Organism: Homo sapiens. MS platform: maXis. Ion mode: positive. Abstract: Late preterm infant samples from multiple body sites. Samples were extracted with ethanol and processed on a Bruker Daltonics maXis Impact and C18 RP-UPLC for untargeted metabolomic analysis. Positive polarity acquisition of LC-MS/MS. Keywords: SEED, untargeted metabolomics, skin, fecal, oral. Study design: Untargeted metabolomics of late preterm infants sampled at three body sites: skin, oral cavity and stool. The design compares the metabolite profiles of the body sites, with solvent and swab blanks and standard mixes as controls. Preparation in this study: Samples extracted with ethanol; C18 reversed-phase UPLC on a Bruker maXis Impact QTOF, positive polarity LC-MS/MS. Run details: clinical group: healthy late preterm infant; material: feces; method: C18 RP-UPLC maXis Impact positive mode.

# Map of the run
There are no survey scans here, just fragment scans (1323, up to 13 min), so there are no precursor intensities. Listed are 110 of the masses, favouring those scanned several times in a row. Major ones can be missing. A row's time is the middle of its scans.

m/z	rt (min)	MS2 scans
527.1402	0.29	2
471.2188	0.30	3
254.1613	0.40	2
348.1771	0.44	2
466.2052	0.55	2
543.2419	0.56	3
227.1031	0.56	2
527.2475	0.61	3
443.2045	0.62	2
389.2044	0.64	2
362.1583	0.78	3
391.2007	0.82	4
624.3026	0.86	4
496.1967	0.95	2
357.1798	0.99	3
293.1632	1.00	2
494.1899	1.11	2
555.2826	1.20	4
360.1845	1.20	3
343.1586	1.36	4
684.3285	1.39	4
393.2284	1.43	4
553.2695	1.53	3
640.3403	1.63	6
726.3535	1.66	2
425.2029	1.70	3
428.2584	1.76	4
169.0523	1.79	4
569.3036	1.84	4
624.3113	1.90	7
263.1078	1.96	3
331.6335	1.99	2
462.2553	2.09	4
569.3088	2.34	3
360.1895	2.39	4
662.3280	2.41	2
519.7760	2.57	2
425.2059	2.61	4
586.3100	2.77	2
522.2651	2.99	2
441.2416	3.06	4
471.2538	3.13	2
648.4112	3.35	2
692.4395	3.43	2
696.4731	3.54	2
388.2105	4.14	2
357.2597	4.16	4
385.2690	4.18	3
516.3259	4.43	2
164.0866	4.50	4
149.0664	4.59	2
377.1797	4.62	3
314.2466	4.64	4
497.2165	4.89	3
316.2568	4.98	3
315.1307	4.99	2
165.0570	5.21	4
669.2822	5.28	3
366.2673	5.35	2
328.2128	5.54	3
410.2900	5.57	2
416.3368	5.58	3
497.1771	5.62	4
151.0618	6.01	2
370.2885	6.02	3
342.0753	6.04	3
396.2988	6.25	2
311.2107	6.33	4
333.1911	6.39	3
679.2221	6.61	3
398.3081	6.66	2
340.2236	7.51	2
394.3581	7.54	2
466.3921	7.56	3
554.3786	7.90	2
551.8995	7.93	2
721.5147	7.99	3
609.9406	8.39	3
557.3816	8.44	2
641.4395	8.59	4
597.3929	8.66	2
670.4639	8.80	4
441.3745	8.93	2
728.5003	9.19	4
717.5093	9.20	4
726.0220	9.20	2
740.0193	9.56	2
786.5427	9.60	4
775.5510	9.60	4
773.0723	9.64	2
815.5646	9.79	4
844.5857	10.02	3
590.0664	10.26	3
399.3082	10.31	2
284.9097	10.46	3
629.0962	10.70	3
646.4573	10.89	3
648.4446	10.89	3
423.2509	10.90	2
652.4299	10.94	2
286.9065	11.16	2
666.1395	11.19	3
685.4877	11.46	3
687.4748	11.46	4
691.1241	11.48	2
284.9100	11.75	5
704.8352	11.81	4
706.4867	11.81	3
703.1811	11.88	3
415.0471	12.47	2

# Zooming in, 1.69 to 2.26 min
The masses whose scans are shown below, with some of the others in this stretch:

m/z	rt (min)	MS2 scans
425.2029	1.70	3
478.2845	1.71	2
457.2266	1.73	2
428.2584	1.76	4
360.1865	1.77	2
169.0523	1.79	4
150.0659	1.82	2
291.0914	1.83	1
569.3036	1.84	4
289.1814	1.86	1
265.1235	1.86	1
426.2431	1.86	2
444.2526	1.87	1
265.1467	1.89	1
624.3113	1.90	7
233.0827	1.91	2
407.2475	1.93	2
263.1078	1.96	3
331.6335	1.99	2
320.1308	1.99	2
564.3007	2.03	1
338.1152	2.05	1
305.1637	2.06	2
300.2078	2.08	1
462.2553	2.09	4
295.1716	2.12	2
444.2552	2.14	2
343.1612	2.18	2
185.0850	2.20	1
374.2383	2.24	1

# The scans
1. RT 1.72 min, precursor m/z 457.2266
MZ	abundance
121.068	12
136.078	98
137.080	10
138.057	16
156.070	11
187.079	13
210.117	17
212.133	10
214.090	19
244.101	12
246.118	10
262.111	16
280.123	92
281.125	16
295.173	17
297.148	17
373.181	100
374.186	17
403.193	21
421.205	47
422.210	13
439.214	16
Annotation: Mass differences fit H2O to 439.214, 2 H2O to 421.205, 3 H2O to 403.193, C6H10O5 to 295.173. Ranked ion formulas (unconfirmed): C24H33N4O3S+ 0.25. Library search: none.

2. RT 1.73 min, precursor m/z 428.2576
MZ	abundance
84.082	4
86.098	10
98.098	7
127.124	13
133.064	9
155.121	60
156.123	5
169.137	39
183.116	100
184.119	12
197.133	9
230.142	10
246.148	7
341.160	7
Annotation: Fragments with one fitting formula: 127.124 C7H15N2+, 98.098 C6H12N+, 86.098 C5H12N+. No formula scored well. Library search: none.

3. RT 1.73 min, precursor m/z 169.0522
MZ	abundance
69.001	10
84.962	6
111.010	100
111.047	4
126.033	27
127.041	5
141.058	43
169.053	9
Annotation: [M+H]+ of C8H8O4; best candidate, uncertain: 2,6-Dimethoxyquinone, COC1=CC(=O)C=C(OC)C1=O.
Fragment ions: 127.041 C6H7O3+ (loss of C2H2O) | 111.010 C5H3O3+ (loss of C3H6O)
Possible structures for C8H8O4 [M+H]+ (probability): 2,6-Dimethoxyquinone, COC1=CC(=O)C=C(OC)C1=O (60%) | 2,5-Dimethoxy-1,4-benzoquinone, COC1=CC(=O)C(OC)=CC1=O (14%) | 4,5-dimethoxycyclohexa-3,5-diene-1,2-dione, COC1=CC(=O)C(=O)C=C1OC (5%) | 3,5-dimethoxycyclohexa-3,5-diene-1,2-dione, COC1=CC(=O)C(=O)C(OC)=C1 (4%) | other (17%)

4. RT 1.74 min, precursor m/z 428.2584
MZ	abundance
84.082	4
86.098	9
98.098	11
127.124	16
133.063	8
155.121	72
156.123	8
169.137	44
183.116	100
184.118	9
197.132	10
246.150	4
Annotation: Fragments with one fitting formula: 127.124 C7H15N2+, 98.098 C6H12N+, 86.098 C5H12N+. No formula scored well. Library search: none.

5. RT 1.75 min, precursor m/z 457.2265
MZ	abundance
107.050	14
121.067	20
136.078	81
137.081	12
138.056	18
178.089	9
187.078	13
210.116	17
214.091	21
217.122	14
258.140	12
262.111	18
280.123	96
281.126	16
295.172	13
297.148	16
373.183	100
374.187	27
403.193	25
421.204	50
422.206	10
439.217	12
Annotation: Mass differences fit H2O to 439.217, 2 H2O to 421.204, 3 H2O to 403.193, C6H10O5 to 295.172. Ranked ion formulas (unconfirmed): C24H33N4O3S+ 0.28. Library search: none.

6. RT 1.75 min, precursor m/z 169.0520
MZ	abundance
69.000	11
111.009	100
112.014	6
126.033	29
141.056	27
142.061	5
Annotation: [M+H]+ of C8H8O4; best candidate, uncertain: 2,6-Dimethoxyquinone, COC1=CC(=O)C=C(OC)C1=O. Likely class: Organooxygen compounds.
Fragment ions: 141.056 C7H9O3+ (loss of CO) | 111.009 C5H3O3+ (loss of C3H6O)
Possible structures for C8H8O4 [M+H]+ (probability): 2,6-Dimethoxyquinone, COC1=CC(=O)C=C(OC)C1=O (60%) | 2,5-Dimethoxy-1,4-benzoquinone, COC1=CC(=O)C(OC)=CC1=O (14%) | 4,5-dimethoxycyclohexa-3,5-diene-1,2-dione, COC1=CC(=O)C(=O)C=C1OC (5%) | 3,5-dimethoxycyclohexa-3,5-diene-1,2-dione, COC1=CC(=O)C(=O)C(OC)=C1 (4%) | other (17%)

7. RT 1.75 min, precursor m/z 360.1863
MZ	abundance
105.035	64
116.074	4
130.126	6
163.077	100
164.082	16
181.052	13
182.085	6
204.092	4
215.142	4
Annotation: [M+NH4]+ of C20H22O5; best candidate, uncertain: Di(propylene glycol) dibenzoate, CC(COCC(C)OC(=O)c1ccccc1)OC(=O)c1ccccc1.
Fragment ions: 215.142 C15H19O+ | 181.052 C9H9O4+ | 163.077 C10H11O2+ | 105.035 C7H5O+
Possible structures for C20H22O5 [M+NH4]+ (probability): Di(propylene glycol) dibenzoate, CC(COCC(C)OC(=O)c1ccccc1)OC(=O)c1ccccc1 (61%) | 2-(2-benzoyloxypropoxy)propyl benzoate, CC(COC(=O)c1ccccc1)OCC(C)OC(=O)c1ccccc1 (14%) | 2-(1-benzoyloxypropan-2-yloxy)propyl benzoate, CC(COC(=O)c1ccccc1)OC(C)COC(=O)c1ccccc1 (6%) | 3-(3-benzoyloxypropoxy)propyl benzoate, O=C(OCCCOCCCOC(=O)c1ccccc1)c1ccccc1 (4%) | other (15%)

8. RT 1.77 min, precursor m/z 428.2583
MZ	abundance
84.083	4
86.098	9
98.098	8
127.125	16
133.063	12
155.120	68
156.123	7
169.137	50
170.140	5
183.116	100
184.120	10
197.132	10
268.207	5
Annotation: Fragments with one fitting formula: 155.120 C8H15N2O+, 127.125 C7H15N2+, 98.098 C6H12N+, 86.098 C5H12N+. No formula scored well. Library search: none.

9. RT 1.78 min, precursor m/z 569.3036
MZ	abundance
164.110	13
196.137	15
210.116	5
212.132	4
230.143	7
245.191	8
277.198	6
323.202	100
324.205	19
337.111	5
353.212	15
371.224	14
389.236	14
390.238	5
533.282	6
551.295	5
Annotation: Mass differences fit C6H12O6 to 389.236. Ranked ion formulas (unconfirmed): C25H50N2O8PS+ 0.15. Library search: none.

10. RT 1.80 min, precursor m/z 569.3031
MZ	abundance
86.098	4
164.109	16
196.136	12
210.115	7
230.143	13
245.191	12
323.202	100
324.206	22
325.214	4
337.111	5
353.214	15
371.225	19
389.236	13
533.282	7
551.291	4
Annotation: Mass differences fit C6H12O6 to 389.236. Ranked ion formulas (unconfirmed): C35H41N2O5+ 0.19. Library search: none.

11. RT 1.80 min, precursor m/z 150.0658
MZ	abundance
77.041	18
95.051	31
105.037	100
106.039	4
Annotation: Likely formula C7H7N3O ([M+H]+, ion C7H8N3O+). Some main peaks are unassigned, so the spectrum may be mixed.

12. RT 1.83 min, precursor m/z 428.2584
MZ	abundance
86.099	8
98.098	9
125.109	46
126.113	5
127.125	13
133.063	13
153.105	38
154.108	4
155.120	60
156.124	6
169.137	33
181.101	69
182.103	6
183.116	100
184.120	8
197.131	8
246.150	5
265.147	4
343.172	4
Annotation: Fragments with one fitting formula: 155.120 C8H15N2O+, 153.105 C8H13N2O+, 127.125 C7H15N2+, 125.109 C7H13N2+, 98.098 C6H12N+. No formula scored well. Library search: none.

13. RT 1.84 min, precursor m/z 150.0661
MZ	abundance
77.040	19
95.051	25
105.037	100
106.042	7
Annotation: Likely formula C7H7N3O ([M+H]+, ion C7H8N3O+). Some main peaks are unassigned, so the spectrum may be mixed.

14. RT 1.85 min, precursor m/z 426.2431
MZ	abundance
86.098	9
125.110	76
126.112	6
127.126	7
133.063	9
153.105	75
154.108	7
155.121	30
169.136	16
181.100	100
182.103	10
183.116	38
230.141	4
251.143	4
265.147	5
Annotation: Fragments with one fitting formula: 169.136 C9H17N2O+, 125.110 C7H13N2+, 86.098 C5H12N+. No formula scored well. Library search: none.

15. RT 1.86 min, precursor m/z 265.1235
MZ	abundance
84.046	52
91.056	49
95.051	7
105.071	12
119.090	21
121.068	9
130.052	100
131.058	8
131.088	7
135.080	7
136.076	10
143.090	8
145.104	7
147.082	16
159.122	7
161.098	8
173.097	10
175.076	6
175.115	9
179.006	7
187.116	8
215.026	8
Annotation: Fragments with one fitting formula: 84.046 C4H6NO+. Commonly read as 84.046 (glutamate or glutamine fragment), though other structures fit. No formula scored well. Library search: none.

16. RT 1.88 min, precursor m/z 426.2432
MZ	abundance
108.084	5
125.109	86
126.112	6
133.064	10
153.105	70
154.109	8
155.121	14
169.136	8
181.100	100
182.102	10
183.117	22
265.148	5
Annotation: Fragments with one fitting formula: 169.136 C9H17N2O+, 125.109 C7H13N2+. No formula scored well. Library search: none.

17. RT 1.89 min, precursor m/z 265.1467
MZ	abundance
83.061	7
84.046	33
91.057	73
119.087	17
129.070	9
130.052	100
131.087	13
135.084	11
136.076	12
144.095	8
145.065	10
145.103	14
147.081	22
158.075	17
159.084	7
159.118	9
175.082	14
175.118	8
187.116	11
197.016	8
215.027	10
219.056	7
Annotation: Best ion formula, uncertain: C15H21O4+. This scan alone may not settle the call. Some main peaks are unassigned, so the spectrum may be mixed.

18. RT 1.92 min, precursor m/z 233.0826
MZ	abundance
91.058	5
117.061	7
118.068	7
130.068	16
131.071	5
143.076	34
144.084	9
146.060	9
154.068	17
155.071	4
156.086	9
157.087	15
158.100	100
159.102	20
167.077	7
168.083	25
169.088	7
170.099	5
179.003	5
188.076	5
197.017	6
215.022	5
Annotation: Likely calcium adduct ion: CaC7H17N2O4+.

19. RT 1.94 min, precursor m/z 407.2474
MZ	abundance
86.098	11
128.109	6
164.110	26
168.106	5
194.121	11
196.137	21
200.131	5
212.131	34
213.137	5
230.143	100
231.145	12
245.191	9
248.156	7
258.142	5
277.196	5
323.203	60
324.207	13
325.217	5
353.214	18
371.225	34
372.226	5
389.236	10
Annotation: Mass differences fit H2O to 389.236, 2 H2O to 371.225, 3 H2O to 353.214. Fragments with one fitting formula: 86.098 C5H12N+. No formula scored well. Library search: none.

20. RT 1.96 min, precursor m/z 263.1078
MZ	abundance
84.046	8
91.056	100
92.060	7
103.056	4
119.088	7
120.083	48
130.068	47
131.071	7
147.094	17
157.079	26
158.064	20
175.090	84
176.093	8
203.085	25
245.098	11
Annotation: Mass differences fit H2O to 245.098, C2H4O2 to 203.085. Fragments with one fitting formula: 84.046 C4H6NO+. Ranked ion formulas (unconfirmed): C10H19N2O4S+ 0.24. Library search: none.

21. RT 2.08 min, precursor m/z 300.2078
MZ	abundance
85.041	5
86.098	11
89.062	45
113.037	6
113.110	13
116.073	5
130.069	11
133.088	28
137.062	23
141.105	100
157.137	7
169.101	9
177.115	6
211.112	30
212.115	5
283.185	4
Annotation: Fragments with one fitting formula: 89.062 C4H9O2+, 86.098 C5H12N+, 85.041 C3H5N2O+. Commonly read as 89.062 (polyethylene glycol unit), though other structures fit. No formula scored well. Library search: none.

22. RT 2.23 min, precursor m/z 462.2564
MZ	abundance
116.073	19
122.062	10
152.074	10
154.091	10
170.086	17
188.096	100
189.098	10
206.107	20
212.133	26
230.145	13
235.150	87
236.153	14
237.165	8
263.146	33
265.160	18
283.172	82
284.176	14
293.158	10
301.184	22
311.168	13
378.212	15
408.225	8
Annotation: Best ion formula, uncertain: C19H36N5O8+. This ion alone may not settle the call.
Fragment ions: 408.225 C19H30N5O5+ (loss of 3 H2O) | 311.168 C13H27O8+ | 293.158 C13H25O7+ | 122.062 C7H8NO+

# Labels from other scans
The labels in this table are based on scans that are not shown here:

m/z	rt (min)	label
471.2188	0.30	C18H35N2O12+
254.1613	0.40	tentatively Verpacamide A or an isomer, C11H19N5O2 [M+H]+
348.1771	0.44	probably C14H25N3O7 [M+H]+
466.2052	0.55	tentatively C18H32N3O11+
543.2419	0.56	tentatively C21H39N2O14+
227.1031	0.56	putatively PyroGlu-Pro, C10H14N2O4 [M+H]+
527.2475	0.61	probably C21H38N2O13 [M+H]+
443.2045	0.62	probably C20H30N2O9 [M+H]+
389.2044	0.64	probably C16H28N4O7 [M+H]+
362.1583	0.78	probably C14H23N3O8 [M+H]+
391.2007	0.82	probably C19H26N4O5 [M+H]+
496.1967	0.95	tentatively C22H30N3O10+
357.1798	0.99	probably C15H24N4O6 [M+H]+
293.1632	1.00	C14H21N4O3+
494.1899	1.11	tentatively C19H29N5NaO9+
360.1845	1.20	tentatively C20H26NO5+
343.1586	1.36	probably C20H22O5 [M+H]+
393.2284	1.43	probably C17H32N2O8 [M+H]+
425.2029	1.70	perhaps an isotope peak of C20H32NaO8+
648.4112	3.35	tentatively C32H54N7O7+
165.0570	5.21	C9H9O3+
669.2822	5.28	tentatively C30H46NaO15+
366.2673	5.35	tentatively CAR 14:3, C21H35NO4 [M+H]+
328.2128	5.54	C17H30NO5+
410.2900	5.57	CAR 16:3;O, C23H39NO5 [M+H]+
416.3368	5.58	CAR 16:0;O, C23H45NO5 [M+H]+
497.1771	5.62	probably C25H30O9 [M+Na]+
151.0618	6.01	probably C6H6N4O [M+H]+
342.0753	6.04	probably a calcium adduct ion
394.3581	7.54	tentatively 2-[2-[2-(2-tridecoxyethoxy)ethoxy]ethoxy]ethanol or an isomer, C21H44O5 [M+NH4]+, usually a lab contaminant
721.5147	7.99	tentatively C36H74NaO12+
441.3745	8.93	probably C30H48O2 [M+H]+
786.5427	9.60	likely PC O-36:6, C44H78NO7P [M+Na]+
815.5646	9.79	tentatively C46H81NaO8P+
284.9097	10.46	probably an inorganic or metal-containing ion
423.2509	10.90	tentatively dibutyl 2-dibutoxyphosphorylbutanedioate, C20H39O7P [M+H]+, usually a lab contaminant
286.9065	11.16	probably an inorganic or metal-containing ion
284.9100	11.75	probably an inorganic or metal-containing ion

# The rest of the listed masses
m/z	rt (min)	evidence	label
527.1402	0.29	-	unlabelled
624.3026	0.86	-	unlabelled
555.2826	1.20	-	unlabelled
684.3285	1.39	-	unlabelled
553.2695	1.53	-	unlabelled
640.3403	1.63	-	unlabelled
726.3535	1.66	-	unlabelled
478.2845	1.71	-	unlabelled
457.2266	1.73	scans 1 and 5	unlabelled
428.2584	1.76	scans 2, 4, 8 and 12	unlabelled
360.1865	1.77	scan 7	tentatively Di(propylene glycol) dibenzoate, C20H22O5 [M+NH4]+, usually a lab contaminant
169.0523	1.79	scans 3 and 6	tentatively 2,6-Dimethoxyquinone, C8H8O4 [M+H]+
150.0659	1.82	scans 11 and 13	probably C7H7N3O [M+H]+ (the spectrum may be mixed)
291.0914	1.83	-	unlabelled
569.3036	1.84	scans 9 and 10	unlabelled
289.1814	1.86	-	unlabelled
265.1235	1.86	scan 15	unlabelled
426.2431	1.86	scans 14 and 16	unlabelled
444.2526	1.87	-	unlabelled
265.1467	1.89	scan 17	tentatively C15H21O4+ (the spectrum may be mixed)
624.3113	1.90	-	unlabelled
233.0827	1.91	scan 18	probably a calcium adduct ion
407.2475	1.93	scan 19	unlabelled
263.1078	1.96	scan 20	unlabelled
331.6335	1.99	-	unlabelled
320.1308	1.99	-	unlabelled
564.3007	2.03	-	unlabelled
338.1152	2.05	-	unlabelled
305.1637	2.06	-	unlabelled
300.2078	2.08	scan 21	unlabelled
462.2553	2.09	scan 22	tentatively C19H36N5O8+
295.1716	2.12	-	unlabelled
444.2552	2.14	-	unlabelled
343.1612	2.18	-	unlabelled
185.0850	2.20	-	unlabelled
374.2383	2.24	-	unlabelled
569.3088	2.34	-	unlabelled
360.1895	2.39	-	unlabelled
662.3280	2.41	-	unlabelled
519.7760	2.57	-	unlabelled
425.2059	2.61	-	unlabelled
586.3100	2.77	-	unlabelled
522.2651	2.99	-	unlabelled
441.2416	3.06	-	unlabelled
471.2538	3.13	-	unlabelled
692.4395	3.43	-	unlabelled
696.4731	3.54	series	probably an ethoxylated polymer, in a series 44.026 Da apart in neutral mass
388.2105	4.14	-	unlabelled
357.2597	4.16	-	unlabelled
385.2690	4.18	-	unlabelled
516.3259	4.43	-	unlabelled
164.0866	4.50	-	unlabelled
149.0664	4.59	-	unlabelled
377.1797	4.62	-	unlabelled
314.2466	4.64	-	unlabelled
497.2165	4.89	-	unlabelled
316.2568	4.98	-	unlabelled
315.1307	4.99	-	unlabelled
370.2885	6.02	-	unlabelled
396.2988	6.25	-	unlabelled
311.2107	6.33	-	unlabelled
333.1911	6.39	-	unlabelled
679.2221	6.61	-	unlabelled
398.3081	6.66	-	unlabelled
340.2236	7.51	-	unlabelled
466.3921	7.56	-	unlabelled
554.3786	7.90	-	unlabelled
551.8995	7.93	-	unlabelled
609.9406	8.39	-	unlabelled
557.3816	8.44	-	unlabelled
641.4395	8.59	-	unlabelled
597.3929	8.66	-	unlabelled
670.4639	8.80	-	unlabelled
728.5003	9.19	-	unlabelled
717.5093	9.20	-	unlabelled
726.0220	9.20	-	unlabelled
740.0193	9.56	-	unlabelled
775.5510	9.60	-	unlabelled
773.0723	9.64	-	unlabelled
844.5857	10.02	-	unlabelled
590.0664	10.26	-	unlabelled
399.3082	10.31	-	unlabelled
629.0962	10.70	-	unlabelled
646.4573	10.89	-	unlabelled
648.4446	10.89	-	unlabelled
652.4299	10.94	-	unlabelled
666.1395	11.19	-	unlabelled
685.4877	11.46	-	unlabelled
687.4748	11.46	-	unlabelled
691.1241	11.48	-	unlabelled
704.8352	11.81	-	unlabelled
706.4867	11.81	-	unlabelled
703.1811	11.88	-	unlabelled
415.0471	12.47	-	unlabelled